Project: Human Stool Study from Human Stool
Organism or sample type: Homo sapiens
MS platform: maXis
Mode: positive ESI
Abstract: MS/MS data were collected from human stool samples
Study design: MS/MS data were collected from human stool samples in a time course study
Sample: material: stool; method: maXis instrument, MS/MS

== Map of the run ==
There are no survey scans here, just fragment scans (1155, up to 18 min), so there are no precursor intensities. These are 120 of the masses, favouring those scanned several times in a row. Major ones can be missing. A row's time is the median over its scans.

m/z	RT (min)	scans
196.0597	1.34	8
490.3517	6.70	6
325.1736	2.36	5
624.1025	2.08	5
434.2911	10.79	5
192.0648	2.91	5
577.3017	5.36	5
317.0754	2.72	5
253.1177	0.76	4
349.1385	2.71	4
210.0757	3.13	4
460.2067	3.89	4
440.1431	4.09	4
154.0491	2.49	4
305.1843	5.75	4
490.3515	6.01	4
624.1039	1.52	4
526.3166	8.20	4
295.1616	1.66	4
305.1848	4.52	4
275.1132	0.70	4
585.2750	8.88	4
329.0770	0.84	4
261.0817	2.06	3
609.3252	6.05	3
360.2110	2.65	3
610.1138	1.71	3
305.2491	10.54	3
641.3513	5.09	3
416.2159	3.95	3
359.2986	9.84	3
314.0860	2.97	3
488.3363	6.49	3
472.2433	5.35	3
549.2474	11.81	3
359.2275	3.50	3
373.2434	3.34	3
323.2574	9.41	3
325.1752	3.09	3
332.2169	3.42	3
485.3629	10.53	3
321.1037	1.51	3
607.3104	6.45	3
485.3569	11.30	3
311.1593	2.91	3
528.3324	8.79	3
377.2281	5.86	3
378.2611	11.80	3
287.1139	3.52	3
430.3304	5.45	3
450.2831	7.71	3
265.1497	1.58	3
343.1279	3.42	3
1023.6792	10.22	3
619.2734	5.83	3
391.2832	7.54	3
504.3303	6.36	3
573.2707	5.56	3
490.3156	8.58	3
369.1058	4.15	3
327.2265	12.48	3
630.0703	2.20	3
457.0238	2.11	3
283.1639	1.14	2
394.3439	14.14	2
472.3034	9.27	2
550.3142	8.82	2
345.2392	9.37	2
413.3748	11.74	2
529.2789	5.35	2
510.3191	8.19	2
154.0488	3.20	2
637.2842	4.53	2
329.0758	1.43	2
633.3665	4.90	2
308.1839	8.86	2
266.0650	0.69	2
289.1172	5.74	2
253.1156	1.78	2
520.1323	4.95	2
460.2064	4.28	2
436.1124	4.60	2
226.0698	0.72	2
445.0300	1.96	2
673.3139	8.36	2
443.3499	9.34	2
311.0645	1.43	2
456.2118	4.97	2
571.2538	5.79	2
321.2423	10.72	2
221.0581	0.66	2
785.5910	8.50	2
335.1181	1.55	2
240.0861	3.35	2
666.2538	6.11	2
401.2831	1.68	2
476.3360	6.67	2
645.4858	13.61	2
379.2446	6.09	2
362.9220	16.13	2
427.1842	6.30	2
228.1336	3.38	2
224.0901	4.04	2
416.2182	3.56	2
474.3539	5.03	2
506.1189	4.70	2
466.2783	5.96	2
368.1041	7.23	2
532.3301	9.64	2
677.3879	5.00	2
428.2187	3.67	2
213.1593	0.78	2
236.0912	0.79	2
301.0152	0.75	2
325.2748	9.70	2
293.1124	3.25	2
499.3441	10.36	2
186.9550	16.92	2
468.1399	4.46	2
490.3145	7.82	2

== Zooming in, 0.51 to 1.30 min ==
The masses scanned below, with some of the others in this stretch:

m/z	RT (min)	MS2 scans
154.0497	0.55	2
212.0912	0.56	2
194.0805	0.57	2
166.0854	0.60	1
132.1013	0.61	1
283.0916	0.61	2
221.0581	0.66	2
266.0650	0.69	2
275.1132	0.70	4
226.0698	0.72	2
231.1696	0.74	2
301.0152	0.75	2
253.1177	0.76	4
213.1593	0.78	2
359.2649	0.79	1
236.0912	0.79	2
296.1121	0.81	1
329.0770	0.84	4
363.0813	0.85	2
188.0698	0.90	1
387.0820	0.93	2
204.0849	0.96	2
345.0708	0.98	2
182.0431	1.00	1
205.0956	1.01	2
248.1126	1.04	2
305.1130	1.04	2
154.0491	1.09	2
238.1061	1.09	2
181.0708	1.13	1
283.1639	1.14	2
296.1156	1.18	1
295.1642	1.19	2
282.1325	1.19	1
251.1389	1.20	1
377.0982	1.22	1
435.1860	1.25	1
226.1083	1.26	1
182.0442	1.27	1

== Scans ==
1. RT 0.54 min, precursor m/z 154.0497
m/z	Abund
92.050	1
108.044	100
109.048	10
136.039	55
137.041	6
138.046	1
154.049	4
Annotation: Composition C7H8NO3+; not identified further. Estimated probability 1.00.
Annotated peaks:
- m/z 154.049 C7H8NO3+ (precursor)
- m/z 136.039 C7H6NO2+ (loss of H2O)
- m/z 108.044 C6H6NO+ (loss of CH2O2)

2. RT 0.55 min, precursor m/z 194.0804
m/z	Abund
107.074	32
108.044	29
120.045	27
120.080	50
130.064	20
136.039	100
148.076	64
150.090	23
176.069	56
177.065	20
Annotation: Ion C10H12NO3+, likely [M+H]+ of C10H11NO3; structure open. Estimated probability 0.81.
Annotated peaks:
- m/z 176.069 C10H10NO2+ (loss of H2O)
- m/z 150.090 C9H12NO+ (loss of CO2)
- m/z 148.076 C9H10NO+ (loss of CH2O2)
- m/z 136.039 C7H6NO2+ (loss of C3H6O)
- m/z 130.064 C9H8N+ (loss of CH2O2 + H2O)
- m/z 120.080 C8H10N+ (loss of C2H2O3)
- m/z 108.044 C6H6NO+ (loss of C4H6O2)

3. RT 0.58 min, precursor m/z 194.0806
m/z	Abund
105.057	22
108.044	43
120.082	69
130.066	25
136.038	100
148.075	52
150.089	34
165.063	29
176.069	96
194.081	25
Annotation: Ion C10H12NO3+, likely [M+H]+ of C10H11NO3; structure open. Estimated probability 0.82.
Annotated peaks:
- m/z 194.081 C10H12NO3+ (precursor)
- m/z 176.069 C10H10NO2+ (loss of H2O)
- m/z 150.089 C9H12NO+ (loss of CO2)
- m/z 148.075 C9H10NO+ (loss of CH2O2)
- m/z 136.038 C7H6NO2+ (loss of C3H6O)
- m/z 108.044 C6H6NO+ (loss of C4H6O2)
Chance of each structure for C10H11NO3 [M+H]+:
- prop-2-enyl 5-amino-2-hydroxybenzoate, C=CCOC(=O)c1cc(N)ccc1O (0.33)
- not listed (0.67)

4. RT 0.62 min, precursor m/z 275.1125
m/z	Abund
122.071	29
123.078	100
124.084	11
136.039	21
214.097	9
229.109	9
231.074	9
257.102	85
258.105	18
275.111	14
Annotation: Ion C13H15N4O3+, likely [M+H]+ of C13H14N4O3; structure open. Estimated probability 0.96. Class: Benzene and substituted derivatives.
Annotated peaks:
- m/z 275.111 C13H15N4O3+ (precursor)
- m/z 257.102 C13H13N4O2+ (loss of H2O)
- m/z 231.074 C12H11N2O3+ (loss of CH4N2)
- m/z 229.109 C12H13N4O+ (loss of CH2O2)
- m/z 214.097 C12H12N3O+ (loss of CH3NO2)
- m/z 136.039 C7H6NO2+
- m/z 122.071 C6H8N3+

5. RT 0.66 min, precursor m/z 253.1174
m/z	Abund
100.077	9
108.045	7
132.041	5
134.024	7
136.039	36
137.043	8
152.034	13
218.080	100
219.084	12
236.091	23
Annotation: Ion C12H17N2O4+, likely [M+H]+ of C12H16N2O4; structure open. Estimated probability 0.97. Class: Benzene and substituted derivatives.
Annotated peaks:
- m/z 236.091 C12H14NO4+ (loss of NH3)
- m/z 218.080 C12H12NO3+ (loss of H2O + NH3)
- m/z 152.034 C7H6NO3+
- m/z 136.039 C7H6NO2+
- m/z 134.024 C7H4NO2+
Chance of each structure for C12H16N2O4 [M+H]+:
- 5-(5-aminopentanoylamino)-2-hydroxybenzoic acid, NCCCCC(=O)Nc1ccc(O)c(C(=O)O)c1 (0.50)
- 5-(4-aminopentanoylamino)-2-hydroxybenzoic acid, CC(N)CCC(=O)Nc1ccc(O)c(C(=O)O)c1 (0.04)
- not listed (0.46)

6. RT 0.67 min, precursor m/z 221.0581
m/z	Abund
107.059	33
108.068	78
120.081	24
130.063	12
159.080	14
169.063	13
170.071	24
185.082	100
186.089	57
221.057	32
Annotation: Ion C10H10ClN4+, likely [M+H]+ of C10H9ClN4; structure open. Estimated probability 0.76.
Annotated peaks:
- m/z 221.057 C10H10ClN4+ (precursor)
- m/z 185.082 C10H9N4+ (loss of HCl)
- m/z 170.071 C10H8N3+ (loss of H2ClN)
- m/z 120.081 C8H10N+
- m/z 107.059 C6H7N2+

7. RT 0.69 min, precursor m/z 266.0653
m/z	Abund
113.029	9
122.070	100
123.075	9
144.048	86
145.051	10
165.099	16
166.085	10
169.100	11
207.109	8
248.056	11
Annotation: Ion formula probably C12H12NO6+. This ion alone may not settle the call.

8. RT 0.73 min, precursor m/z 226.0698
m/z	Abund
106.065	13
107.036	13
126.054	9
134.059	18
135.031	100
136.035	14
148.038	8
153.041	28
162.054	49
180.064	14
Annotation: Ion C10H12NO5+, likely [M+H]+ of C10H11NO5; structure open. Estimated probability 0.96. Class: Carboxylic acids and derivatives.
Annotated peaks:
- m/z 180.064 C9H10NO3+ (loss of CH2O2)
- m/z 162.054 C9H8NO2+ (loss of CH2O2 + H2O)
- m/z 148.038 C8H6NO2+ (loss of C2H6O3)
- m/z 134.059 C8H8NO+ (loss of C2H4O4)
- m/z 126.054 C6H8NO2+
- m/z 106.065 C7H8N+
Chance of each structure for C10H11NO5 [M+H]+:
- CC(Nc1c(O)cccc1C(=O)O)C(=O)O (0.18)
- CC(Nc1cc(C(=O)O)ccc1O)C(=O)O (0.08)
- 5-[[(1S)-1-carboxyethyl]amino]-2-hydroxybenzoic acid, CC(Nc1ccc(O)c(C(=O)O)c1)C(=O)O (0.05)
- not listed (0.69)

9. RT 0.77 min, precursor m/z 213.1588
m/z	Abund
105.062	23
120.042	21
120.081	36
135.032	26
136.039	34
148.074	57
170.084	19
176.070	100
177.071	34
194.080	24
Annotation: Ion formula probably C11H21N2O2+. Much of the strong signal is not assigned to this ion.

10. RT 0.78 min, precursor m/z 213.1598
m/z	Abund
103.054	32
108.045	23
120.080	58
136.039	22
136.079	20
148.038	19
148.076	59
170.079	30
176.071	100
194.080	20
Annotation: Unknown.

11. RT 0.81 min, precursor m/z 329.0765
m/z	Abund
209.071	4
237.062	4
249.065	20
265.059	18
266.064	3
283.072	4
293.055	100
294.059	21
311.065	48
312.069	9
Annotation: Ion C16H13N2O6+, likely [M+H]+ of C16H12N2O6; structure open. Estimated probability 0.98.
Annotated peaks:
- m/z 311.065 C16H11N2O5+ (loss of H2O)
- m/z 293.055 C16H9N2O4+ (loss of 2 H2O)
- m/z 265.059 C15H9N2O3+ (loss of CH2O2 + H2O)
- m/z 249.065 C15H9N2O2+ (loss of CH4O4)
Chance of each structure for C16H12N2O6 [M+H]+:
- Actinocin, Cc1c2oc3c(C)ccc(C(=O)O)c3nc-2c(C(=O)O)c(N)c1=O (0.11)
- not listed (0.89)

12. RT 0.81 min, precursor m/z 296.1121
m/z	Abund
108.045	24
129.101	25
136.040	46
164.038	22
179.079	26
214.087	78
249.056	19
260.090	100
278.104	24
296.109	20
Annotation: Ion C14H18NO6+, likely [M+H]+ of C14H17NO6; structure open. A better scan would help confirm this. Estimated probability 0.81.
Annotated peaks:
- m/z 296.109 C14H18NO6+ (precursor)
- m/z 260.090 C14H14NO4+ (loss of 2 H2O)
- m/z 214.087 C13H12NO2+
- m/z 136.040 C7H6NO2+
- m/z 108.045 C6H6NO+
Chance of each structure for C14H17NO6 [M+H]+:
- O=C(O)CCCCCC(=O)Nc1ccc(O)c(C(=O)O)c1 (in silico) (0.20)
- not listed (0.80)

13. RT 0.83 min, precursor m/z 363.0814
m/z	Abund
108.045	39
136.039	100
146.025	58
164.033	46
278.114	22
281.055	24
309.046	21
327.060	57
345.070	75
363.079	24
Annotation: Neutral losses: H2O to 345.070, 2 H2O to 327.060.

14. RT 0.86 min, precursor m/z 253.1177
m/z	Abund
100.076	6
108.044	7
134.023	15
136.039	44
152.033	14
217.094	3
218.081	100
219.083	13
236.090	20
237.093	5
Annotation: [M+H]+ of C12H16N2O4; best candidate, uncertain: 5-(5-aminopentanoylamino)-2-hydroxybenzoic acid, NCCCCC(=O)Nc1ccc(O)c(C(=O)O)c1. Estimated probability 0.51. Class: Benzene and substituted derivatives.
Annotated peaks:
- m/z 236.090 C12H14NO4+ (loss of NH3)
- m/z 218.081 C12H12NO3+ (loss of H2O + NH3)
- m/z 152.033 C7H6NO3+
- m/z 136.039 C7H6NO2+
- m/z 134.023 C7H4NO2+
- m/z 108.044 C6H6NO+
- m/z 100.076 C5H10NO+
Chance of each structure for C12H16N2O4 [M+H]+:
- 5-(5-aminopentanoylamino)-2-hydroxybenzoic acid, NCCCCC(=O)Nc1ccc(O)c(C(=O)O)c1 (0.51)
- 5-(4-aminopentanoylamino)-2-hydroxybenzoic acid, CC(N)CCC(=O)Nc1ccc(O)c(C(=O)O)c1 (0.04)
- not listed (0.45)

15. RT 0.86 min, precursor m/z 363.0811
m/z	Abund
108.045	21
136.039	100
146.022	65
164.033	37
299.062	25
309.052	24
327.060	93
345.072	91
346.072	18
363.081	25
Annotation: Neutral losses: H2O to 345.072, 2 H2O to 327.060, 3 H2O to 309.052.

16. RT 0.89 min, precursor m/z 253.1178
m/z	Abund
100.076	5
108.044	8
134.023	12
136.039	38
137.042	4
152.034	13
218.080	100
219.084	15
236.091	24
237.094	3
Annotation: [M+H]+ of C12H16N2O4; best candidate, uncertain: 5-(5-aminopentanoylamino)-2-hydroxybenzoic acid, NCCCCC(=O)Nc1ccc(O)c(C(=O)O)c1. Estimated probability 0.51. Class: Benzene and substituted derivatives.
Annotated peaks:
- m/z 236.091 C12H14NO4+ (loss of NH3)
- m/z 218.080 C12H12NO3+ (loss of H2O + NH3)
- m/z 152.034 C7H6NO3+
- m/z 136.039 C7H6NO2+
- m/z 134.023 C7H4NO2+
- m/z 108.044 C6H6NO+
- m/z 100.076 C5H10NO+
Chance of each structure for C12H16N2O4 [M+H]+:
- 5-(5-aminopentanoylamino)-2-hydroxybenzoic acid, NCCCCC(=O)Nc1ccc(O)c(C(=O)O)c1 (0.51)
- 5-(4-aminopentanoylamino)-2-hydroxybenzoic acid, CC(N)CCC(=O)Nc1ccc(O)c(C(=O)O)c1 (0.04)
- not listed (0.45)

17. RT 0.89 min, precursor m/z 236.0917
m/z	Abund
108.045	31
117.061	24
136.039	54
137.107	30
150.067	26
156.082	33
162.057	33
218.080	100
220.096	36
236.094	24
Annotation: Appears at about the same time as scan 14, and the two masses fit one molecule, C12H16N2O4, as [M+H]+ there and [M+H-NH3]+ here. The ion is then C12H14NO4+.

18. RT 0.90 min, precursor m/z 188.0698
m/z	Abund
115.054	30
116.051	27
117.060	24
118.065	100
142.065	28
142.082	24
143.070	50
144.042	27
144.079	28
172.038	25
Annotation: Composition C11H10NO2+; not identified further. Estimated probability 0.99.
Annotated peaks:
- m/z 172.038 C10H6NO2+ (loss of CH4)
- m/z 144.079 C10H10N+ (loss of CO2)
- m/z 144.042 C9H6NO+ (loss of C2H4O)
- m/z 142.065 C10H8N+ (loss of CH2O2)
- m/z 118.065 C8H8N+ (loss of C3H2O2)
- m/z 115.054 C9H7+ (loss of C2H3NO2)

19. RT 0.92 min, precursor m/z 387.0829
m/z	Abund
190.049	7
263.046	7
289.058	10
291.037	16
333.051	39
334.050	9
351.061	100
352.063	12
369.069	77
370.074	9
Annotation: Ion C18H15N2O8+, likely [M+H]+ of C18H14N2O8; structure open. Estimated probability 0.78.
Annotated peaks:
- m/z 369.069 C18H13N2O7+ (loss of H2O)
- m/z 351.061 C18H11N2O6+ (loss of 2 H2O)
- m/z 289.058 C17H9N2O3+
- m/z 190.049 C10H8NO3+

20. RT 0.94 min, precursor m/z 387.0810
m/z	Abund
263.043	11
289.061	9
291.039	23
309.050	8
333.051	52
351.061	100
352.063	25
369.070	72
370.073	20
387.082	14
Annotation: Ion C18H15N2O8+, likely [M+H]+ of C18H14N2O8; structure open. Estimated probability 0.79.
Annotated peaks:
- m/z 387.082 C18H15N2O8+ (precursor)
- m/z 369.070 C18H13N2O7+ (loss of H2O)
- m/z 351.061 C18H11N2O6+ (loss of 2 H2O)
- m/z 309.050 C16H9N2O5+ (loss of C2H6O3)
- m/z 289.061 C17H9N2O3+

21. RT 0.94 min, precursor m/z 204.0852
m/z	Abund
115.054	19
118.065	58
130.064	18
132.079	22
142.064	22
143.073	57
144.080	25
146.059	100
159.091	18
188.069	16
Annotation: Ion formula probably C8H14NO5+. The call may need more than this one scan. Much of the strong signal is not assigned to this ion.

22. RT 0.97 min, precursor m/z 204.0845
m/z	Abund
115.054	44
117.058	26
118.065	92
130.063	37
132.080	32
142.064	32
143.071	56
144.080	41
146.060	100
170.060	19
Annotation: By mass alone: 144.080 C10H10N+, 142.064 C10H8N+, 132.080 C9H10N+, 118.065 C8H8N+, 115.054 C9H7+.

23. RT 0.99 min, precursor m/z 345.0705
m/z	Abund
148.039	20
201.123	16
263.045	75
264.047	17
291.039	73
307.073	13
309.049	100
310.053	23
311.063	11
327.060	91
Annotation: Ion C16H13N2O7+, likely [M+H]+ of C16H12N2O7; structure open. Estimated probability 0.94.
Annotated peaks:
- m/z 327.060 C16H11N2O6+ (loss of H2O)
- m/z 309.049 C16H9N2O5+ (loss of 2 H2O)
- m/z 148.039 C8H6NO2+

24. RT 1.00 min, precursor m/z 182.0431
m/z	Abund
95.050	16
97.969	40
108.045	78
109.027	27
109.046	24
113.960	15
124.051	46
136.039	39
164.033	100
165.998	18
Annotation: Ion C8H8NO4+, likely [M+H]+ of C8H7NO4; structure open.

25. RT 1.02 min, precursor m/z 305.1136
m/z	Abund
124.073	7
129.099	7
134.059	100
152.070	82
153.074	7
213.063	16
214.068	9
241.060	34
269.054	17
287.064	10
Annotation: Ion formula probably C15H17N2O5+. A better scan would help confirm this. Estimated probability 0.61.
Annotated peaks:
- m/z 241.060 C13H9N2O3+
- m/z 214.068 C9H12NO5+ (loss of C6H5N)
- m/z 213.063 C12H9N2O2+ (loss of C3H8O3)
- m/z 152.070 C8H10NO2+
- m/z 134.059 C8H8NO+

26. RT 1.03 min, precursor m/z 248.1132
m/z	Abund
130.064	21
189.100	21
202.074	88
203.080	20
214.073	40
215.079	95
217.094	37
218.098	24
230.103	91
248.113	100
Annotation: Neutral losses: H2O to 230.103.

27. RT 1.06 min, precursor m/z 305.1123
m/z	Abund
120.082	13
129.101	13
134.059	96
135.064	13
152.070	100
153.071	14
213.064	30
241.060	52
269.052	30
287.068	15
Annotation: Ion C15H17N2O5+, likely [M+H]+ of C15H16N2O5; structure open. Estimated probability 0.82. Class: Pyridines and derivatives. A better scan would help confirm this.
Annotated peaks:
- m/z 241.060 C13H9N2O3+
- m/z 213.064 C12H9N2O2+ (loss of C3H8O3)
- m/z 152.070 C8H10NO2+
- m/z 134.059 C8H8NO+

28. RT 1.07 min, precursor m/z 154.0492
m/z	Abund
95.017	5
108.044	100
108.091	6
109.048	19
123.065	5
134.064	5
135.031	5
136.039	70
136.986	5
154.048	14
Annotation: Ion C7H8NO3+, likely [M+H]+ of C7H7NO3; structure open. A better scan would help confirm this. Estimated probability 0.93.
Annotated peaks:
- m/z 154.048 C7H8NO3+ (precursor)
- m/z 136.039 C7H6NO2+ (loss of H2O)
- m/z 108.044 C6H6NO+ (loss of CH2O2)
Chance of each structure for C7H7NO3 [M+H]+:
- 5-Aminosalicylic acid, Nc1ccc(O)c(C(=O)O)c1 (0.20)
- O=C1C=CC(CO)=CC1=NO (0.06)
- 3-Hydroxyanthranilic acid, Nc1c(O)cccc1C(=O)O (0.04)
- 2-Amino-5-hydroxybenzoic acid, Nc1ccc(O)cc1C(=O)O (0.03)
- not listed (0.67)

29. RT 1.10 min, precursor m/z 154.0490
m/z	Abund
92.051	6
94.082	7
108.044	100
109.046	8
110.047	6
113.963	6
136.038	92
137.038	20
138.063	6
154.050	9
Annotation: Ion C7H8NO3+, likely [M+H]+ of C7H7NO3; structure open. A better scan would help confirm this. Estimated probability 0.93.
Annotated peaks:
- m/z 154.050 C7H8NO3+ (precursor)
- m/z 136.038 C7H6NO2+ (loss of H2O)
- m/z 108.044 C6H6NO+ (loss of CH2O2)
Chance of each structure for C7H7NO3 [M+H]+:
- 5-Aminosalicylic acid, Nc1ccc(O)c(C(=O)O)c1 (0.20)
- O=C1C=CC(CO)=CC1=NO (0.06)
- 3-Hydroxyanthranilic acid, Nc1c(O)cccc1C(=O)O (0.04)
- 2-Amino-5-hydroxybenzoic acid, Nc1ccc(O)cc1C(=O)O (0.03)
- not listed (0.67)

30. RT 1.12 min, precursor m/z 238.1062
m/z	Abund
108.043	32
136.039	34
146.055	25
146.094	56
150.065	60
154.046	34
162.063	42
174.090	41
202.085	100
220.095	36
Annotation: Composition C12H16NO4+; not identified further.

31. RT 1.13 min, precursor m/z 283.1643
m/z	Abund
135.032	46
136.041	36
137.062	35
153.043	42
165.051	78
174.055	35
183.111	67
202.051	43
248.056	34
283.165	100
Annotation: No annotation.

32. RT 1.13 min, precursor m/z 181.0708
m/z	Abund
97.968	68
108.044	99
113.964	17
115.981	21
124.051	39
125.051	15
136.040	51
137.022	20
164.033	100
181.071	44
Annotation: Ion formula probably C7H9N4O2+.

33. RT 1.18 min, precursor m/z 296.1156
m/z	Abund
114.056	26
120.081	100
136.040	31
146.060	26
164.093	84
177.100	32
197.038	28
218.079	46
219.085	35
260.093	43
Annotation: Neutral losses: 2 H2O to 260.093. By mass alone: 120.081 C8H10N+.

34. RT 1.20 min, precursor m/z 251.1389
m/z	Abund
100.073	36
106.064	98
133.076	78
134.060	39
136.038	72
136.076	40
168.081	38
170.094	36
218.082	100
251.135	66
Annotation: Candidate ion formulas, none certain: C13H19N2O3+ 0.27.

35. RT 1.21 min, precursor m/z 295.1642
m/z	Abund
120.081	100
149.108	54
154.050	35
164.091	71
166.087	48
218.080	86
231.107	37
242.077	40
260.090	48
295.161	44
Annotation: Ion formula probably C15H23N2O4+. A better scan would help confirm this.

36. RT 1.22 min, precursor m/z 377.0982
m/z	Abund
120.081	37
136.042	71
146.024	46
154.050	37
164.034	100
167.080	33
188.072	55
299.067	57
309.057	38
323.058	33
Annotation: By mass alone: 120.081 C8H10N+.

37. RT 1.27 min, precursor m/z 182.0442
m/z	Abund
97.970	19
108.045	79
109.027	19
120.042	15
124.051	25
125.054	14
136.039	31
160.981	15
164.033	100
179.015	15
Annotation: Ion C8H8NO4+, likely [M+H]+ of C8H7NO4; structure open. Estimated probability 0.80.
Annotated peaks:
- m/z 164.033 C8H6NO3+ (loss of H2O)
- m/z 136.039 C7H6NO2+ (loss of CH2O2)
- m/z 109.027 C6H5O2+ (loss of C2H3NO2)
- m/z 108.045 C6H6NO+ (loss of C2H2O3)
Chance of each structure for C8H7NO4 [M+H]+:
- 3-Aminophthalic acid, Nc1cccc(C(=O)O)c1C(=O)O (0.11)
- 4-aminophthalic acid, Nc1ccc(C(=O)O)c(C(=O)O)c1 (0.04)
- O=C1OCc2cnc(CO)c(O)c21 (in silico) (0.03)
- not listed (0.82)

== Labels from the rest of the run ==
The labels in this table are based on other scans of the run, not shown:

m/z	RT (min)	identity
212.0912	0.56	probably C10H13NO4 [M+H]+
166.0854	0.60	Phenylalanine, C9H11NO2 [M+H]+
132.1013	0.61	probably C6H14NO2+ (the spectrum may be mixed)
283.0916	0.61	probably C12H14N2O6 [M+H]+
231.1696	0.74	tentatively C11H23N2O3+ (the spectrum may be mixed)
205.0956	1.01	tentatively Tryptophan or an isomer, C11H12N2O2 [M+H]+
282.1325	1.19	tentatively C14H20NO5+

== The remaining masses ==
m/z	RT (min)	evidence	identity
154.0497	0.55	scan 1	C7H8NO3+
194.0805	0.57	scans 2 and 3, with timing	probably [M+H-H2O]+ of the molecule that gives 212.0912 (C10H13NO4)
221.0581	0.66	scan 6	probably C10H9ClN4 [M+H]+
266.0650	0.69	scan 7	tentatively C12H12NO6+
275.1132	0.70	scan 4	probably C13H14N4O3 [M+H]+
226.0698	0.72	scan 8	probably C10H11NO5 [M+H]+
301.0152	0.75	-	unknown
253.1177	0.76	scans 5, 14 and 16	tentatively 5-(5-aminopentanoylamino)-2-hydroxybenzoic acid, C12H16N2O4 [M+H]+
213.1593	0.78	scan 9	tentatively C11H21N2O2+ (the spectrum may be mixed)
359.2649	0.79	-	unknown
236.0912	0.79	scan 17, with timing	probably [M+H-NH3]+ of the molecule that gives 253.1177 (C12H16N2O4)
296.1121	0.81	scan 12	probably C14H17NO6 [M+H]+
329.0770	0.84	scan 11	probably C16H12N2O6 [M+H]+
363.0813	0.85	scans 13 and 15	unknown
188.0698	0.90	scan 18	C11H10NO2+
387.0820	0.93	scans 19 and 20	probably C18H14N2O8 [M+H]+
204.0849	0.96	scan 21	tentatively C8H14NO5+ (the spectrum may be mixed)
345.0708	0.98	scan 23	probably C16H12N2O7 [M+H]+
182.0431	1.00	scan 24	probably C8H7NO4 [M+H]+
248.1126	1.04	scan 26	unknown
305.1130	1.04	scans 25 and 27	probably C15H16N2O5 [M+H]+
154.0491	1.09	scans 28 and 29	probably C7H7NO3 [M+H]+
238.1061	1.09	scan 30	probably C12H16NO4+
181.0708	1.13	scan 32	tentatively C7H9N4O2+
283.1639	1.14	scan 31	unknown
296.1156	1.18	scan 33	unknown
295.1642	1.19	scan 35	tentatively C15H23N2O4+
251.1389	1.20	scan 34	unknown
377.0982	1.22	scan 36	unknown
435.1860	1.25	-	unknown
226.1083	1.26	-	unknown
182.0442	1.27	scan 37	probably C8H7NO4 [M+H]+

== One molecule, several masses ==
- At 0.56 min, 2 masses probably come from one molecule, C10H13NO4: 212.0912 [M+H]+ and 194.0805 [M+H-H2O]+.
- At 0.76 min, 2 masses probably come from one molecule, tentatively 5-(5-aminopentanoylamino)-2-hydroxybenzoic acid (C12H16N2O4): 253.1177 [M+H]+ and 236.0912 [M+H-NH3]+.